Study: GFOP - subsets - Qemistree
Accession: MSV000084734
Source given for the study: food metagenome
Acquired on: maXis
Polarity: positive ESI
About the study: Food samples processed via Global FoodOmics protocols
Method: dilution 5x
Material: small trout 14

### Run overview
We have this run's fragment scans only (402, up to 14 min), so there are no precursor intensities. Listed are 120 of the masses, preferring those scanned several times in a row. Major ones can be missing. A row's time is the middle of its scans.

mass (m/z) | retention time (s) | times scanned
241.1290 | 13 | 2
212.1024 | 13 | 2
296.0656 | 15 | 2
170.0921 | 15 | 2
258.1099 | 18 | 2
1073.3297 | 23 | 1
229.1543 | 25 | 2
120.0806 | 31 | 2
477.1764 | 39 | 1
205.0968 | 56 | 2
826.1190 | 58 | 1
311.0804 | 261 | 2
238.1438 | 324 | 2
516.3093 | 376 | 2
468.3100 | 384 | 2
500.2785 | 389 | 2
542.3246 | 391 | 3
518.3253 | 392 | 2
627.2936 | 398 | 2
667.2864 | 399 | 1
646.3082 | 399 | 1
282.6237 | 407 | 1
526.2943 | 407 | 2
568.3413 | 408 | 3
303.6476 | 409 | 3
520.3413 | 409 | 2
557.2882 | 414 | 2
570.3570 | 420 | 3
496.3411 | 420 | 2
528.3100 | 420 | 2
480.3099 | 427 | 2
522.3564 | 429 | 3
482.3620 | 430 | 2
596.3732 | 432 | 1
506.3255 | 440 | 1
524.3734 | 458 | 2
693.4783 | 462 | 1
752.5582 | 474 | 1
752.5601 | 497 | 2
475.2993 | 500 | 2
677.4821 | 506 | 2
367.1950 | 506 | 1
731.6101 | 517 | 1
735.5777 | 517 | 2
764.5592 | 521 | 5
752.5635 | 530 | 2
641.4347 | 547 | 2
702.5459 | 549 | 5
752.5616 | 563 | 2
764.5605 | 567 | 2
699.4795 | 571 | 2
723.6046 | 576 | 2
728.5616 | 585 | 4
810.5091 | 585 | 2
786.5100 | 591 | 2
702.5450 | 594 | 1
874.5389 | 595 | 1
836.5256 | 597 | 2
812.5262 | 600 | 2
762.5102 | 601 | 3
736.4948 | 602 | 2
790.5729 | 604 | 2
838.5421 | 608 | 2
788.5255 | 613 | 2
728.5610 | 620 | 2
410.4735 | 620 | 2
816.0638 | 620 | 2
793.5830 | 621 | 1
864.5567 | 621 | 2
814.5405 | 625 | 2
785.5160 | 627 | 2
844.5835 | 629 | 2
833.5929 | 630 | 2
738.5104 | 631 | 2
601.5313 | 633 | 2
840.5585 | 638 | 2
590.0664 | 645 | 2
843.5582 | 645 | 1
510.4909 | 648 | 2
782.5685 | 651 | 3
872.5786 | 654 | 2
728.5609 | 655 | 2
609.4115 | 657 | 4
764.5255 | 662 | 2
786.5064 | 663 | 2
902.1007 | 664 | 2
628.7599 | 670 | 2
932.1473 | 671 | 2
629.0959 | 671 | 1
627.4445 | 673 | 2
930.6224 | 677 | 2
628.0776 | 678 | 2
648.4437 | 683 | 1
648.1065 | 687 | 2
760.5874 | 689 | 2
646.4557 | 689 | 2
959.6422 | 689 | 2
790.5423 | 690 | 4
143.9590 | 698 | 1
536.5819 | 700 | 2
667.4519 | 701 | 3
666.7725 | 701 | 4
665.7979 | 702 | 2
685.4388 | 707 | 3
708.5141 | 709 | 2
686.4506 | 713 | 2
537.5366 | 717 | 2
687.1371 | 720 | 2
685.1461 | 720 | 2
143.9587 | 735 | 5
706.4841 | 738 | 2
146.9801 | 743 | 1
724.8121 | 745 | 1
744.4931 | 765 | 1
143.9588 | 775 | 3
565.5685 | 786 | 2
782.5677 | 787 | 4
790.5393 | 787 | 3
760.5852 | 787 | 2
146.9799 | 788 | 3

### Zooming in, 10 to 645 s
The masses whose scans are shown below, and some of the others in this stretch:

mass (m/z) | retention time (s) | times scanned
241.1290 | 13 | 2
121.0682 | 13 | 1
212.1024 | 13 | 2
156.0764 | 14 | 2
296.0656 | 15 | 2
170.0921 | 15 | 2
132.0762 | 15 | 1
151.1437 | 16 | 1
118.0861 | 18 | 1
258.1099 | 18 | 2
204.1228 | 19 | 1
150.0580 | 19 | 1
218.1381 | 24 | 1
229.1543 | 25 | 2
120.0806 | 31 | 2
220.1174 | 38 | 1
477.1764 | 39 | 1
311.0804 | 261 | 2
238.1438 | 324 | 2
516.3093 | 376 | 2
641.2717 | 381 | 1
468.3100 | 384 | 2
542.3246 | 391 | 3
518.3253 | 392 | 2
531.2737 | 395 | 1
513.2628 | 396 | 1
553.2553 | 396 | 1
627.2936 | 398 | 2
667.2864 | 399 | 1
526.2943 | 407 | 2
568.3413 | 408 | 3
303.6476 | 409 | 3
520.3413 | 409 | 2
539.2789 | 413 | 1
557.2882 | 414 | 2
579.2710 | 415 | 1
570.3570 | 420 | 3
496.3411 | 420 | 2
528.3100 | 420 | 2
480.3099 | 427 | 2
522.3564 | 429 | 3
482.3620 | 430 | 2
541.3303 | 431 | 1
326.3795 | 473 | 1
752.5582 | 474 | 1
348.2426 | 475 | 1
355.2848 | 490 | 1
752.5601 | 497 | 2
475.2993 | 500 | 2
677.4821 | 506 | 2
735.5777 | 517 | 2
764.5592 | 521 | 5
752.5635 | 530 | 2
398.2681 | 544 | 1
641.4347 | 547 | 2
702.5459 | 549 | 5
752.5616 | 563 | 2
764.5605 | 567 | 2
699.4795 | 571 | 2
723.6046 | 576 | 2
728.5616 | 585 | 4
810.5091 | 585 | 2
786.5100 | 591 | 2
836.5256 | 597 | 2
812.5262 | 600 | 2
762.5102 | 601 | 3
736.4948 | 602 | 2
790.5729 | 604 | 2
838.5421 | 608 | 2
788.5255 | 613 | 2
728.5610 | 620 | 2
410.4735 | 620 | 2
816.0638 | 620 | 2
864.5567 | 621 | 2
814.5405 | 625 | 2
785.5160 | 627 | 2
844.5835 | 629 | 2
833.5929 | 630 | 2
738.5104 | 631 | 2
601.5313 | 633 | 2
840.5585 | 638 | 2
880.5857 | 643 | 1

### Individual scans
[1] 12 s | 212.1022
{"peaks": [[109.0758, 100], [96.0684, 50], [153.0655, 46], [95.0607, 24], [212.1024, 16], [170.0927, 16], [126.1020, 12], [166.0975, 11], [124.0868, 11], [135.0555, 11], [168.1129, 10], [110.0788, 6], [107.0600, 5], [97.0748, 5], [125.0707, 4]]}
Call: Likely N-Acetyl-3-methylhistidine, CC(=O)NC(Cc1cncn1C)C(=O)O (C9H13N3O3, [M+H]+). (p = 0.78). Class: Carboxylic acids and derivatives.
Peak formulas, by exact mass:
  m/z 212.1024 C9H14N3O3+ (precursor)
  m/z 170.0927 C7H12N3O2+ (loss of C2H2O)
  m/z 168.1129 C8H14N3O+ (loss of CO2)
  m/z 166.0975 C8H12N3O+ (loss of CH2O2)
  m/z 153.0655 C7H9N2O2+ (*C(Cc1cncn1C)C(=O)O)
  m/z 135.0555 C7H7N2O+ (loss of C2H7NO2)
  m/z 126.1020 C6H12N3+ (loss of C3H2O3)
  m/z 124.0868 C6H10N3+ (loss of C3H4O3)
  m/z 109.0758 C6H9N2+
  m/z 107.0600 C6H7N2+
  m/z 95.0607 C5H7N2+ (*Cc1cncn1C)
Candidates for C9H13N3O3 [M+H]+, with the chance of each:
  N-Acetyl-3-methylhistidine, CC(=O)NC(Cc1cncn1C)C(=O)O (0.78)
  N-Acetyl-1-methyl-histidine, CC(=O)NC(Cc1cn(C)cn1)C(=O)O (0.03)
  something else (0.19)

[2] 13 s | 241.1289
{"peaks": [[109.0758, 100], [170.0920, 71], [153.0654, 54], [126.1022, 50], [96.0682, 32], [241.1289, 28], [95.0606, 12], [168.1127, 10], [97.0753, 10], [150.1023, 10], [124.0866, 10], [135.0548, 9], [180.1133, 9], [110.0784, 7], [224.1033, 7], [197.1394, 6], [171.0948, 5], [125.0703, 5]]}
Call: Putatively Anserine (C10H16N4O3, [M+H]+): Cn1cncc1CC(NC(=O)CCN)C(=O)O. Compound class: Organic acids and derivatives / Peptidomimetics.
Peak formulas, by exact mass:
  m/z 241.1289 C10H17N4O3+ (precursor)
  m/z 224.1033 C10H14N3O3+ (loss of NH3)
  m/z 197.1394 C9H17N4O+ (loss of CO2)
  m/z 180.1133 C9H14N3O+ (loss of CH3NO2)
  m/z 170.0920 C7H12N3O2+ (*NC(Cc1cncn1C)C(=O)O)
  m/z 168.1127 C8H14N3O+ (loss of C2H3NO2)
  m/z 153.0654 C7H9N2O2+ (*C(Cc1cncn1C)C(=O)O)
  m/z 150.1023 C8H12N3+ (loss of C2H5NO3)
  m/z 135.0548 C7H7N2O+
  m/z 126.1022 C6H12N3+
  m/z 124.0866 C6H10N3+
  m/z 109.0758 C6H9N2+
  m/z 97.0753 C5H9N2+ (*Cc1cncn1C)
  m/z 95.0606 C5H7N2+ (*Cc1cncn1C)

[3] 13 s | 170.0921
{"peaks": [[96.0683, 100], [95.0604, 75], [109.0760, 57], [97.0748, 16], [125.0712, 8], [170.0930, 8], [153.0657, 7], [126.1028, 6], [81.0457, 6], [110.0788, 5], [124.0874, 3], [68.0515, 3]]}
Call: Putatively 3-methylhistidine (C7H11N3O2, [M+H]+): c1ncn(C)c1CC(N)C(=O)O. Class: Organic acids and derivatives > Carboxylic acids and derivatives.
Peak formulas, by exact mass:
  m/z 170.0930 C7H12N3O2+ (precursor)
  m/z 153.0657 C7H9N2O2+ (loss of NH3)
  m/z 126.1028 C6H12N3+ (loss of CO2)
  m/z 125.0712 C6H9N2O+ (loss of CH3NO)
  m/z 109.0760 C6H9N2+ (loss of CH3NO2)
  m/z 97.0748 C5H9N2+ (*Cc1cncn1C)
  m/z 95.0604 C5H7N2+ (*Cc1cncn1C)
  m/z 81.0457 C4H5N2+ (*c1cncn1C)

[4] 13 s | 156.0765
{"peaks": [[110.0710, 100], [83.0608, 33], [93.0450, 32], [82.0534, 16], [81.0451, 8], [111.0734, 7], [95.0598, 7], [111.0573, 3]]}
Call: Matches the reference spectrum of histidine. Formula C6H9N3O2, ion [M+H]+, structure NC(Cc1cnc[nH]1)C(=O)O. Class: Organic acids and derivatives > Carboxylic acids and derivatives.
Peak formulas, by exact mass:
  m/z 110.0710 C5H8N3+ histidine immonium
  m/z 95.0598 C5H7N2+ (loss of CH3NO2)
  m/z 93.0450 C5H5N2+ (loss of CH5NO2)
  m/z 83.0608 C4H7N2+ (*Cc1cnc[nH]1)
  m/z 81.0451 C4H5N2+ (*Cc1cnc[nH]1)

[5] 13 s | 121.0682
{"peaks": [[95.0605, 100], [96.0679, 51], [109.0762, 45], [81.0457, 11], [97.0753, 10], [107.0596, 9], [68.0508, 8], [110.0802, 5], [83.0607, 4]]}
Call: No confident formula. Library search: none.

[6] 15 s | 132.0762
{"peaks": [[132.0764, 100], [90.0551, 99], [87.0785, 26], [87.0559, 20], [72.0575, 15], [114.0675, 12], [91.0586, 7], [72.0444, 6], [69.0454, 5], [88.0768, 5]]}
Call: [M+H]+ of Creatine (C4H9N3O2); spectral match. CN(CC(=O)O)C(=N)N. Belongs to Organic acids and derivatives / Carboxylic acids and derivatives.
Peak formulas, by exact mass:
  m/z 132.0764 C4H10N3O2+ (precursor)
  m/z 90.0551 C3H8NO2+ (loss of CH2N2)
  m/z 87.0559 C3H7N2O+ (loss of CH3NO)
  m/z 69.0454 C3H5N2+ (loss of CH5NO2)

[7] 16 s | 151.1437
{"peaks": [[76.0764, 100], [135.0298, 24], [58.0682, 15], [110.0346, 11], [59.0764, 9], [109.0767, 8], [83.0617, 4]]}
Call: Tentative composition C6H19N2O2+. This spectrum alone may not be enough to confirm it. (p = 0.74).
Peak formulas, by exact mass:
  m/z 76.0764 C3H10NO+ (loss of C3H9NO)

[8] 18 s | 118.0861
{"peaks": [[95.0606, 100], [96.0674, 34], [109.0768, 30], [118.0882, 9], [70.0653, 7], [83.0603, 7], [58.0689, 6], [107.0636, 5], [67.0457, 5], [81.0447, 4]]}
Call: The ion is C5H12NO2+. This scan alone may not settle the call. Much of the strong signal is not assigned to this ion.

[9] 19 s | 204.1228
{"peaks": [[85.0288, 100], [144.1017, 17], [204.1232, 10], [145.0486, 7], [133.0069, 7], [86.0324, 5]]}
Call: C9H18NO4, seen as [M]+. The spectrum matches Acetylcarnitine, CC(=O)OC(CC(=O)O)C[N+](C)(C)C (MSI level 2). Lipid shorthand: CAR 2:0. Compound class: Lipids and lipid-like molecules / Fatty Acyls.
Peak formulas, by exact mass:
  m/z 204.1232 C9H18NO4+ (precursor)
  m/z 145.0486 C6H9O4+ (*CC(CC(=O)O)OC(C)=O)
  m/z 144.1017 C7H14NO2+ (loss of C2H4O2)
  m/z 85.0288 C4H5O2+ acylcarnitine marker

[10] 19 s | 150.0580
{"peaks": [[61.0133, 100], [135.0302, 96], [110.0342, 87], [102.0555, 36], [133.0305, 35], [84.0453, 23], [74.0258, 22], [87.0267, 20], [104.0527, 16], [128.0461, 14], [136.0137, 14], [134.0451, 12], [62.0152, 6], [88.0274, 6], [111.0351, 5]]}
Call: The ion is C5H12NO2S+. Much of the strong signal is not assigned to this ion.

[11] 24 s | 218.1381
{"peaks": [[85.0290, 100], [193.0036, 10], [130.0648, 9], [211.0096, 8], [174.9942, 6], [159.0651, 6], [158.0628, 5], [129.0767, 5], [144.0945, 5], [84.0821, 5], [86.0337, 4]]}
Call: The ion is C10H20NO4+. (p = 0.99).
Peak formulas, by exact mass:
  m/z 159.0651 C7H11O4+ (loss of C3H9N)
  m/z 130.0648 C9H8N+
  m/z 85.0290 C4H5O2+

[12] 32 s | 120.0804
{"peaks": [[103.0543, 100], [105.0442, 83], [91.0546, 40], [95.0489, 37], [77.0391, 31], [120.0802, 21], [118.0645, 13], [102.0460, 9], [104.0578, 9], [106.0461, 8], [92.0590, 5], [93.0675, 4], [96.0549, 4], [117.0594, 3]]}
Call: The ion is C8H10N+. (p = 1.00).
Peak formulas, by exact mass:
  m/z 120.0802 C8H10N+ (precursor)
  m/z 103.0543 C8H7+ (loss of NH3)
  m/z 91.0546 C7H7+ (loss of CH3N)
  m/z 77.0391 C6H5+ (loss of C2H5N)

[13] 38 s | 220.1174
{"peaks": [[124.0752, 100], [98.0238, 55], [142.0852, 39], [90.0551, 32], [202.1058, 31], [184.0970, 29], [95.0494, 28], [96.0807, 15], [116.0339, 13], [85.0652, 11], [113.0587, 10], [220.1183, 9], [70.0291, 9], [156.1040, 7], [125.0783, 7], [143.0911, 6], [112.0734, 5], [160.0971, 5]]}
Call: C9H17NO5, [M+H]+: pantothenic acid or an isomer (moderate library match). CC(C)(CO)C(O)C(=O)NCCC(=O)O. Belongs to Organic oxygen compounds > Organooxygen compounds.
Peak formulas, by exact mass:
  m/z 220.1183 C9H18NO5+ (precursor)
  m/z 184.0970 C9H14NO3+ (loss of 2 H2O)
  m/z 160.0971 C7H14NO3+ (loss of C2H4O2)
  m/z 142.0852 C7H12NO2+ (loss of C2H6O3)
  m/z 124.0752 C7H10NO+
  m/z 116.0339 C4H6NO3+
  m/z 113.0587 C6H9O2+
  m/z 98.0238 C4H4NO2+
  m/z 96.0807 C6H10N+
  m/z 95.0494 C6H7O+
  m/z 90.0551 C3H8NO2+
  m/z 85.0652 C5H9O+
  m/z 70.0291 C3H4NO+

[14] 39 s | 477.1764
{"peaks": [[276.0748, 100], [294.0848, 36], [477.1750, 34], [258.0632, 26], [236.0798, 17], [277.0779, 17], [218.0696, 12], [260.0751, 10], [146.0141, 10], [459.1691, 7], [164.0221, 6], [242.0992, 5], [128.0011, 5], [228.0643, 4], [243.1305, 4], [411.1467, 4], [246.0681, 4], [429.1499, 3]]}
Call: Ranked ion formulas (unconfirmed): C23H24F3N4O4+, score 0.27. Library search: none.

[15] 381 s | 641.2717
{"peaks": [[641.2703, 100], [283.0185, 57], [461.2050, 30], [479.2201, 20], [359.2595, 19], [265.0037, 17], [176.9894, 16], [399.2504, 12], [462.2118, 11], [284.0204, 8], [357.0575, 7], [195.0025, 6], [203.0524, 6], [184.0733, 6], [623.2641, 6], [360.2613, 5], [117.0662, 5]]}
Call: Tentatively the lipid LPI 20:5 (C29H47O12P, [M+Na]+). (p = 0.54).
Peak formulas, by exact mass:
  m/z 641.2703 C29H47NaO12P+ (precursor)
  m/z 479.2201 C25H36O7P+
  m/z 461.2050 C23H35NaO6P+
  m/z 359.2595 C23H35O3+
  m/z 283.0185 C6H13NaO9P+
  m/z 203.0524 C6H12NaO6+
  m/z 195.0025 C3H9NaO6P+

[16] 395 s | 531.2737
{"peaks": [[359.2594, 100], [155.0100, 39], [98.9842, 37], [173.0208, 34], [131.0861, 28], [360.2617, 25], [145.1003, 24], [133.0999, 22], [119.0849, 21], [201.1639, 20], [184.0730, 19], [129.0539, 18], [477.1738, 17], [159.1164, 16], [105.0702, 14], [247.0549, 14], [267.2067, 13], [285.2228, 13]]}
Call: Tentatively the lipid LPG 20:5 (C26H43O9P, [M+H]+). (p = 0.57).
Peak formulas, by exact mass:
  m/z 359.2594 C23H35O3+
  m/z 285.2228 C20H29O+
  m/z 267.2067 C13H32O3P+
  m/z 201.1639 C15H21+
  m/z 173.0208 C3H10O6P+
  m/z 159.1164 C12H15+
  m/z 155.0100 C3H8O5P+
  m/z 145.1003 C11H13+
  m/z 131.0861 C10H11+
  m/z 129.0539 C6H9O3+
  m/z 119.0849 C9H11+
  m/z 105.0702 C8H9+
  m/z 98.9842 H4O4P+

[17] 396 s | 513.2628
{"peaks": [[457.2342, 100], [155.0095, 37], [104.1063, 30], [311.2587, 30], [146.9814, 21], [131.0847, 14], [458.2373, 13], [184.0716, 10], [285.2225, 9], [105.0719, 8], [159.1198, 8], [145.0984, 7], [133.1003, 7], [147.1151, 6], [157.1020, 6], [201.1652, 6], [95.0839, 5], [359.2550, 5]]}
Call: Tentatively the lipid LPG 20:5 (C26H43O9P, [M+H-H2O]+). Another ion of the same compound would help confirm this. (p = 0.52).
Peak formulas, by exact mass:
  m/z 457.2342 C23H38O7P+ (loss of C3H4O)
  m/z 311.2587 C19H35O3+
  m/z 285.2225 C20H29O+
  m/z 157.1020 C12H13+
  m/z 155.0095 C3H8O5P+
  m/z 133.1003 C10H13+
  m/z 131.0847 C10H11+

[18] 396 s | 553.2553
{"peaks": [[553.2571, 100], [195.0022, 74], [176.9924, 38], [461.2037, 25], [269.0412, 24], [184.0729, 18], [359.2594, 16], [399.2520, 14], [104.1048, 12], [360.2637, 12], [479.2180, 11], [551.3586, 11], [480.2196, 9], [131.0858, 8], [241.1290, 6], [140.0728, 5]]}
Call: Elutes with scan 16, and the two masses fit one molecule, C26H43O9P, as [M+H]+ there and [M+Na]+ here. Tentatively the lipid LPG 20:5 (C26H43O9P, [M+Na]+). (p = 0.53).
Peak formulas, by exact mass:
  m/z 553.2571 C26H43NaO9P+ (precursor)
  m/z 461.2037 C23H35NaO6P+ (loss of C3H8O3)
  m/z 359.2594 C23H35O3+
  m/z 195.0022 C3H9NaO6P+
  m/z 176.9924 C3H7NaO5P+
  m/z 131.0858 C10H11+

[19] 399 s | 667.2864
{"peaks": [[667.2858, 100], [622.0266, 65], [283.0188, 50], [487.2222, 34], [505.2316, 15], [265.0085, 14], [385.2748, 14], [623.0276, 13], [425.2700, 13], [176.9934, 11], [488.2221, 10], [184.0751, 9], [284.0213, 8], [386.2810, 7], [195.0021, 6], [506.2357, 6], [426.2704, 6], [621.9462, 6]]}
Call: The ion is C31H49NaO12P+. (p = 0.93).
Peak formulas, by exact mass:
  m/z 667.2858 C31H49NaO12P+ (precursor)
  m/z 505.2316 C25H39NaO7P+
  m/z 487.2222 C25H37NaO6P+
  m/z 425.2700 C27H37O4+
  m/z 385.2748 C25H37O3+
  m/z 283.0188 C6H13NaO9P+
  m/z 265.0085 C6H11NaO8P+
  m/z 195.0021 C3H9NaO6P+

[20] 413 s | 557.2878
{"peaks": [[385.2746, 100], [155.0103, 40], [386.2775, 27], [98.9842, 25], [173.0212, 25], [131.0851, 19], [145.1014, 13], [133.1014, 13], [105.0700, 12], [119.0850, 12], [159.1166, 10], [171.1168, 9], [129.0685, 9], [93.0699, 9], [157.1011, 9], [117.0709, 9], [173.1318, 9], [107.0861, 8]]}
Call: Tentatively the lipid LPG 22:6 (C28H45O9P, [M+H]+). (p = 0.69).
Peak formulas, by exact mass:
  m/z 385.2746 C25H37O3+
  m/z 173.1318 C13H17+
  m/z 173.0212 C3H10O6P+
  m/z 171.1168 C13H15+
  m/z 159.1166 C12H15+
  m/z 157.1011 C12H13+
  m/z 155.0103 C3H8O5P+
  m/z 145.1014 C11H13+
  m/z 133.1014 C10H13+
  m/z 131.0851 C10H11+
  m/z 119.0850 C9H11+
  m/z 117.0709 C9H9+
  m/z 107.0861 C8H11+
  m/z 105.0700 C8H9+
  m/z 98.9842 H4O4P+
  m/z 93.0699 C7H9+

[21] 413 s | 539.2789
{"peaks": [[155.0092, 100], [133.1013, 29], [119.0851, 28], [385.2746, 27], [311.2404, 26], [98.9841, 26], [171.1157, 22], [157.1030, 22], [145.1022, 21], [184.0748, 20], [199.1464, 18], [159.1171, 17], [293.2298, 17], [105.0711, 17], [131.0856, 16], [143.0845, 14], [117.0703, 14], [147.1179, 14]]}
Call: Elutes with scan 20, and together they fit one molecule, C28H45O9P, as [M+H]+ there and [M+H-H2O]+ here. Tentatively the lipid LPG 22:6 (C28H45O9P, [M+H-H2O]+). Another ion of the same compound would help confirm this. (p = 0.54).
Peak formulas, by exact mass:
  m/z 385.2746 C25H37O3+
  m/z 171.1157 C13H15+
  m/z 159.1171 C12H15+
  m/z 155.0092 C3H8O5P+
  m/z 143.0845 C11H11+
  m/z 133.1013 C10H13+
  m/z 131.0856 C10H11+
  m/z 119.0851 C9H11+
  m/z 117.0703 C9H9+
  m/z 98.9841 H4O4P+

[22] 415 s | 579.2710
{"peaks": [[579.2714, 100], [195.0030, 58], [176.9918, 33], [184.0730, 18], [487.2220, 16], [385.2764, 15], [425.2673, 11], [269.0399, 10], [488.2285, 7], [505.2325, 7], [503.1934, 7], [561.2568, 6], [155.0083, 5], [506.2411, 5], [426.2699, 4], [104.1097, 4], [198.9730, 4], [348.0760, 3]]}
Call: Appears at about the same time as scan 20, and the two masses fit one molecule, C28H45O9P, as [M+H]+ there and [M+Na]+ here. Without that clue: Neutral losses: H2O to 561.2568. No confident formula. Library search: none.

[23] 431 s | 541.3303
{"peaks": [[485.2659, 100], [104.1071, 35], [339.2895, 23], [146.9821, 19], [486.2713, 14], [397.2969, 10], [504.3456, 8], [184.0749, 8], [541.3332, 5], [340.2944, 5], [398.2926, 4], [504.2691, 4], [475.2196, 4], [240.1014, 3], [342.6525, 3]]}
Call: Neutral losses: C4H8 to 485.2659. By mass alone: 104.1071 C5H14NO+. Commonly read as 104.1071 (choline), though other structures fit. No confident formula. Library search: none.

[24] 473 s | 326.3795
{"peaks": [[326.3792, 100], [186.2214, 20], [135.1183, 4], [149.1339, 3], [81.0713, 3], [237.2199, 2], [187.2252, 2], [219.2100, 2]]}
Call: [M]+ of C22H48N; probably Didecyl-dimethylammonium, CCCCCCCCCC[N+](C)(C)CCCCCCCCCC or a near isomer. (p = 0.89). Class: Organonitrogen compounds. This scan alone may not settle the call.
Peak formulas, by exact mass:
  m/z 326.3792 C22H48N+ (precursor)
  m/z 186.2214 C12H28N+

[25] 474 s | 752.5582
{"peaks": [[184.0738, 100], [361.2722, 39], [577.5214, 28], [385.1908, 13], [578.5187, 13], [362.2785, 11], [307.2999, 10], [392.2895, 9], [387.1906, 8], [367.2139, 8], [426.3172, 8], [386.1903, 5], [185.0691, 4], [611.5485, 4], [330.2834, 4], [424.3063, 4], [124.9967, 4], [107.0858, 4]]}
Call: Tentative composition C43H79NO7P+. (p = 0.56). Class: Glycerophospholipids.
Peak formulas, by exact mass:
  m/z 392.2895 C20H43NO4P+
  m/z 387.1906 C19H32O6P+
  m/z 385.1908 C23H30O3P+
  m/z 361.2722 C23H37O3+
  m/z 307.2999 C21H39O+
  m/z 107.0858 C8H11+

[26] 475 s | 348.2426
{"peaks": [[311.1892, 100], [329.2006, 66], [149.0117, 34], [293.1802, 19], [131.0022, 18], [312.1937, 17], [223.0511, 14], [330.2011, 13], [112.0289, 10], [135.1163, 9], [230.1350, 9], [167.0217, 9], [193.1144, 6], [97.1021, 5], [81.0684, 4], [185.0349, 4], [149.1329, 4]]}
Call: By mass alone: 135.1163 C10H15+, 97.1021 C7H13+. No confident formula. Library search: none.

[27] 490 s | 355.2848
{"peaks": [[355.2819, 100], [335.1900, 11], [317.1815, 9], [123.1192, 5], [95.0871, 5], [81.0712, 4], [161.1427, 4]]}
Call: The ion is C21H39O4+. This scan alone may not settle the call.

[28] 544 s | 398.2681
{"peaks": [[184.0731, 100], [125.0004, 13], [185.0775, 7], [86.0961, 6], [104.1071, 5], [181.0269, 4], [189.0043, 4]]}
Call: By mass alone: 104.1071 C5H14NO+, 86.0961 C5H12N+. Ranked ion formulas (unconfirmed): C18H41NO6P+, score 0.34. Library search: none.

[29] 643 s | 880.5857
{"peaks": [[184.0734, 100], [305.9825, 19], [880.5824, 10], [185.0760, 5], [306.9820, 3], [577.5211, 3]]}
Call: Fragments are those of a phosphatidylcholine. Mass fits PC 44:11, C52H82NO8P, as [M+H]+. Sum composition; the individual chains are not resolved.

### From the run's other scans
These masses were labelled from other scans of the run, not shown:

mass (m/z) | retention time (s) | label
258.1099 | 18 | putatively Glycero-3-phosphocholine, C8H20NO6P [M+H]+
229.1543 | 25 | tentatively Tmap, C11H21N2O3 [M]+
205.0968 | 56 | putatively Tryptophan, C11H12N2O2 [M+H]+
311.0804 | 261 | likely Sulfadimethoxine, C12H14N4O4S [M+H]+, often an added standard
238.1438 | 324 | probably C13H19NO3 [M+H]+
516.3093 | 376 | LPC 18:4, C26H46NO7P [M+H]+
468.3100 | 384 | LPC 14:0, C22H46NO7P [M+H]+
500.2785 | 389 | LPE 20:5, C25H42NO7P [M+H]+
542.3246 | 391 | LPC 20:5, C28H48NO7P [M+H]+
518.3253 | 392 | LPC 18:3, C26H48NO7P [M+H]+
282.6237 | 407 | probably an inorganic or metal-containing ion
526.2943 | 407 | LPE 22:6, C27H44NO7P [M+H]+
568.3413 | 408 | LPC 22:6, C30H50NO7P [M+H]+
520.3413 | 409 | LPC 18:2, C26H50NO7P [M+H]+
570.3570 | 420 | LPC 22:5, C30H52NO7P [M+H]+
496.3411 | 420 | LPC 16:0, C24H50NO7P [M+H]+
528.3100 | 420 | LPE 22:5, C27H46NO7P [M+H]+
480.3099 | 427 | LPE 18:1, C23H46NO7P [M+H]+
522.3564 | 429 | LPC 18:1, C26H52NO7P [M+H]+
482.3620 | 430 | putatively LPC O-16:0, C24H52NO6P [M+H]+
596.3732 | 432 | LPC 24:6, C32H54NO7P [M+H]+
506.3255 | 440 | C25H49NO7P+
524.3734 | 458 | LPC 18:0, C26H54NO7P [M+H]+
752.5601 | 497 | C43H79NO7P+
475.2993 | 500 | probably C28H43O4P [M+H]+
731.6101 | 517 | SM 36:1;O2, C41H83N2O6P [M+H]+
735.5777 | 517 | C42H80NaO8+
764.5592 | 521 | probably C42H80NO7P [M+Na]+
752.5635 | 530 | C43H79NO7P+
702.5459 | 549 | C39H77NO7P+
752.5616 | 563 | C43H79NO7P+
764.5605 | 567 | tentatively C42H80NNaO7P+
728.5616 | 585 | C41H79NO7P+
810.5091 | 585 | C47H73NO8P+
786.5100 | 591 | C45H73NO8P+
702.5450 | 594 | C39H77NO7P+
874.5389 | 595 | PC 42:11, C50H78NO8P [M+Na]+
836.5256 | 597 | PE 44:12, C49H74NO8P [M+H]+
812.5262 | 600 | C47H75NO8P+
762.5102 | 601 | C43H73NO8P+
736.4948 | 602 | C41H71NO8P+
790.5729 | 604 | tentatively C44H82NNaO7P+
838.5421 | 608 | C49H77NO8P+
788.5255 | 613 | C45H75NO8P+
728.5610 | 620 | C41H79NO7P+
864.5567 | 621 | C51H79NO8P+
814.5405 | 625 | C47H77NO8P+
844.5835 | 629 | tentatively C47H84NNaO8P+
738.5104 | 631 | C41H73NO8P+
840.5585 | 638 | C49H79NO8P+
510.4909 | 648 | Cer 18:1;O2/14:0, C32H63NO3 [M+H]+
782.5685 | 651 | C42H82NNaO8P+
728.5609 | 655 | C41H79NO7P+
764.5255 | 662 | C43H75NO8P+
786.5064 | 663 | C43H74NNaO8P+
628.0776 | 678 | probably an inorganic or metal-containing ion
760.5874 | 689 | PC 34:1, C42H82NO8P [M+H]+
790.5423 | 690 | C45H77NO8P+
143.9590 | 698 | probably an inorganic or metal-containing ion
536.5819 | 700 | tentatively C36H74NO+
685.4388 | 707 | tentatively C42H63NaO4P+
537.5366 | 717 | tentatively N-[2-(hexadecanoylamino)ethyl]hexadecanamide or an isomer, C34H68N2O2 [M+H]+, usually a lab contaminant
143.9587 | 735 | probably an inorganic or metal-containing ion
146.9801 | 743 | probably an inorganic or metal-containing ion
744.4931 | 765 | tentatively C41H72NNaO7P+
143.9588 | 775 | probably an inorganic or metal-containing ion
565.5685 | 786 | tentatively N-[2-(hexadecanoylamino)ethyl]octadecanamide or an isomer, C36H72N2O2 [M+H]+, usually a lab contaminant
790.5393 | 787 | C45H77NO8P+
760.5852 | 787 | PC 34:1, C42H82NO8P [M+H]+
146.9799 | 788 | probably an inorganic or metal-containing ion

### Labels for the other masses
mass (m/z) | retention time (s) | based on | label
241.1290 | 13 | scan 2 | putatively Anserine, C10H16N4O3 [M+H]+
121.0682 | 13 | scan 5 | unknown
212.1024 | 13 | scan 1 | likely N-Acetyl-3-methylhistidine, C9H13N3O3 [M+H]+
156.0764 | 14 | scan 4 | putatively histidine, C6H9N3O2 [M+H]+
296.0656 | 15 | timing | probably [M+K]+ of the molecule that gives 258.1099 (putatively Glycero-3-phosphocholine)
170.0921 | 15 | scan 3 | putatively 3-methylhistidine, C7H11N3O2 [M+H]+
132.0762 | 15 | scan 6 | putatively Creatine, C4H9N3O2 [M+H]+
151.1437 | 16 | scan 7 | tentatively C6H19N2O2+
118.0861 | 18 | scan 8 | probably C5H12NO2+ (the spectrum may be mixed)
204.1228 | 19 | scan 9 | putatively Acetylcarnitine, C9H18NO4 [M]+
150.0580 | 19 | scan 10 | probably C5H12NO2S+ (the spectrum may be mixed)
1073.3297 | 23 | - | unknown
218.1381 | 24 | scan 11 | C10H20NO4+
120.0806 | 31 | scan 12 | C8H10N+
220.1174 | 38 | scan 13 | tentatively pantothenic acid or an isomer, C9H17NO5 [M+H]+
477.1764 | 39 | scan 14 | unknown
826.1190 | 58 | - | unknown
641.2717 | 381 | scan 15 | tentatively LPI 20:5, C29H47O12P [M+Na]+
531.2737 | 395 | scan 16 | tentatively LPG 20:5, C26H43O9P [M+H]+
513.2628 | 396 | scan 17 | tentatively LPG 20:5, C26H43O9P [M+H-H2O]+
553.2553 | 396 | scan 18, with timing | probably [M+Na]+ of the molecule that gives 531.2737 (tentatively LPG 20:5)
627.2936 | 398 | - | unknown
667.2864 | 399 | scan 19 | C31H49NaO12P+
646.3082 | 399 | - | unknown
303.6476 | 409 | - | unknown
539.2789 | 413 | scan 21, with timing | probably [M+H-H2O]+ of the molecule that gives 557.2882 (tentatively LPG 22:6)
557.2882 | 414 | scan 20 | tentatively LPG 22:6, C28H45O9P [M+H]+
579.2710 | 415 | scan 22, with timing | probably [M+Na]+ of the molecule that gives 557.2882 (tentatively LPG 22:6)
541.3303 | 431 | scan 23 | unknown
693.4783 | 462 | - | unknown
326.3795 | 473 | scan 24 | likely Didecyl-dimethylammonium or an isomer, C22H48N [M]+, usually a lab contaminant
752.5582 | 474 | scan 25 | tentatively C43H79NO7P+
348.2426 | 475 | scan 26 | unknown
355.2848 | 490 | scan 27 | probably C21H39O4+
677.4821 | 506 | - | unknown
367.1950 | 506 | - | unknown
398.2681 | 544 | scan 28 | unknown
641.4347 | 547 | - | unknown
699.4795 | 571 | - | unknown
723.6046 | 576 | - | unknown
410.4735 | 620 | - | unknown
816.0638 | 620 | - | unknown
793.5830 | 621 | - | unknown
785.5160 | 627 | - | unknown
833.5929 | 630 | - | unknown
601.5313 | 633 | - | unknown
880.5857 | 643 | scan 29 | PC 44:11, C52H82NO8P [M+H]+
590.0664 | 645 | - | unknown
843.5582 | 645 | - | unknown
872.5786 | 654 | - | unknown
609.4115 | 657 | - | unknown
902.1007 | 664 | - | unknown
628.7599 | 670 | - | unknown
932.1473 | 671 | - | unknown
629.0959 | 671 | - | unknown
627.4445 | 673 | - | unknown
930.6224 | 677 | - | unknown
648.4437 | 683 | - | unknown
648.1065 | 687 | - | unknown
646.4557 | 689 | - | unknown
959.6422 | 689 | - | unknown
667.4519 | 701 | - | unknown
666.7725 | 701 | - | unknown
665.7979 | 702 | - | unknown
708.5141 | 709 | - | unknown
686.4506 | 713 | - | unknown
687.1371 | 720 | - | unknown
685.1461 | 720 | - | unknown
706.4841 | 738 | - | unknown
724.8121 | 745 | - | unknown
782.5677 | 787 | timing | probably [M+Na]+ of the molecule that gives 760.5852 (PC 34:1)

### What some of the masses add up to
- At 18 s, 2 masses probably come from one molecule, putatively Glycero-3-phosphocholine (C8H20NO6P): 258.1099 [M+H]+ and 296.0656 [M+K]+.
- At 395 s, 2 masses probably come from one molecule, tentatively LPG 20:5 (C26H43O9P): 531.2737 [M+H]+ and 553.2553 [M+Na]+.
- At 414 s, 3 masses probably come from one molecule, tentatively LPG 22:6 (C28H45O9P): 557.2882 [M+H]+, 579.2710 [M+Na]+ and 539.2789 [M+H-H2O]+.
- At 787 s, 2 masses probably come from one molecule, PC 34:1 (C42H82NO8P): 760.5852 [M+H]+ and 782.5677 [M+Na]+.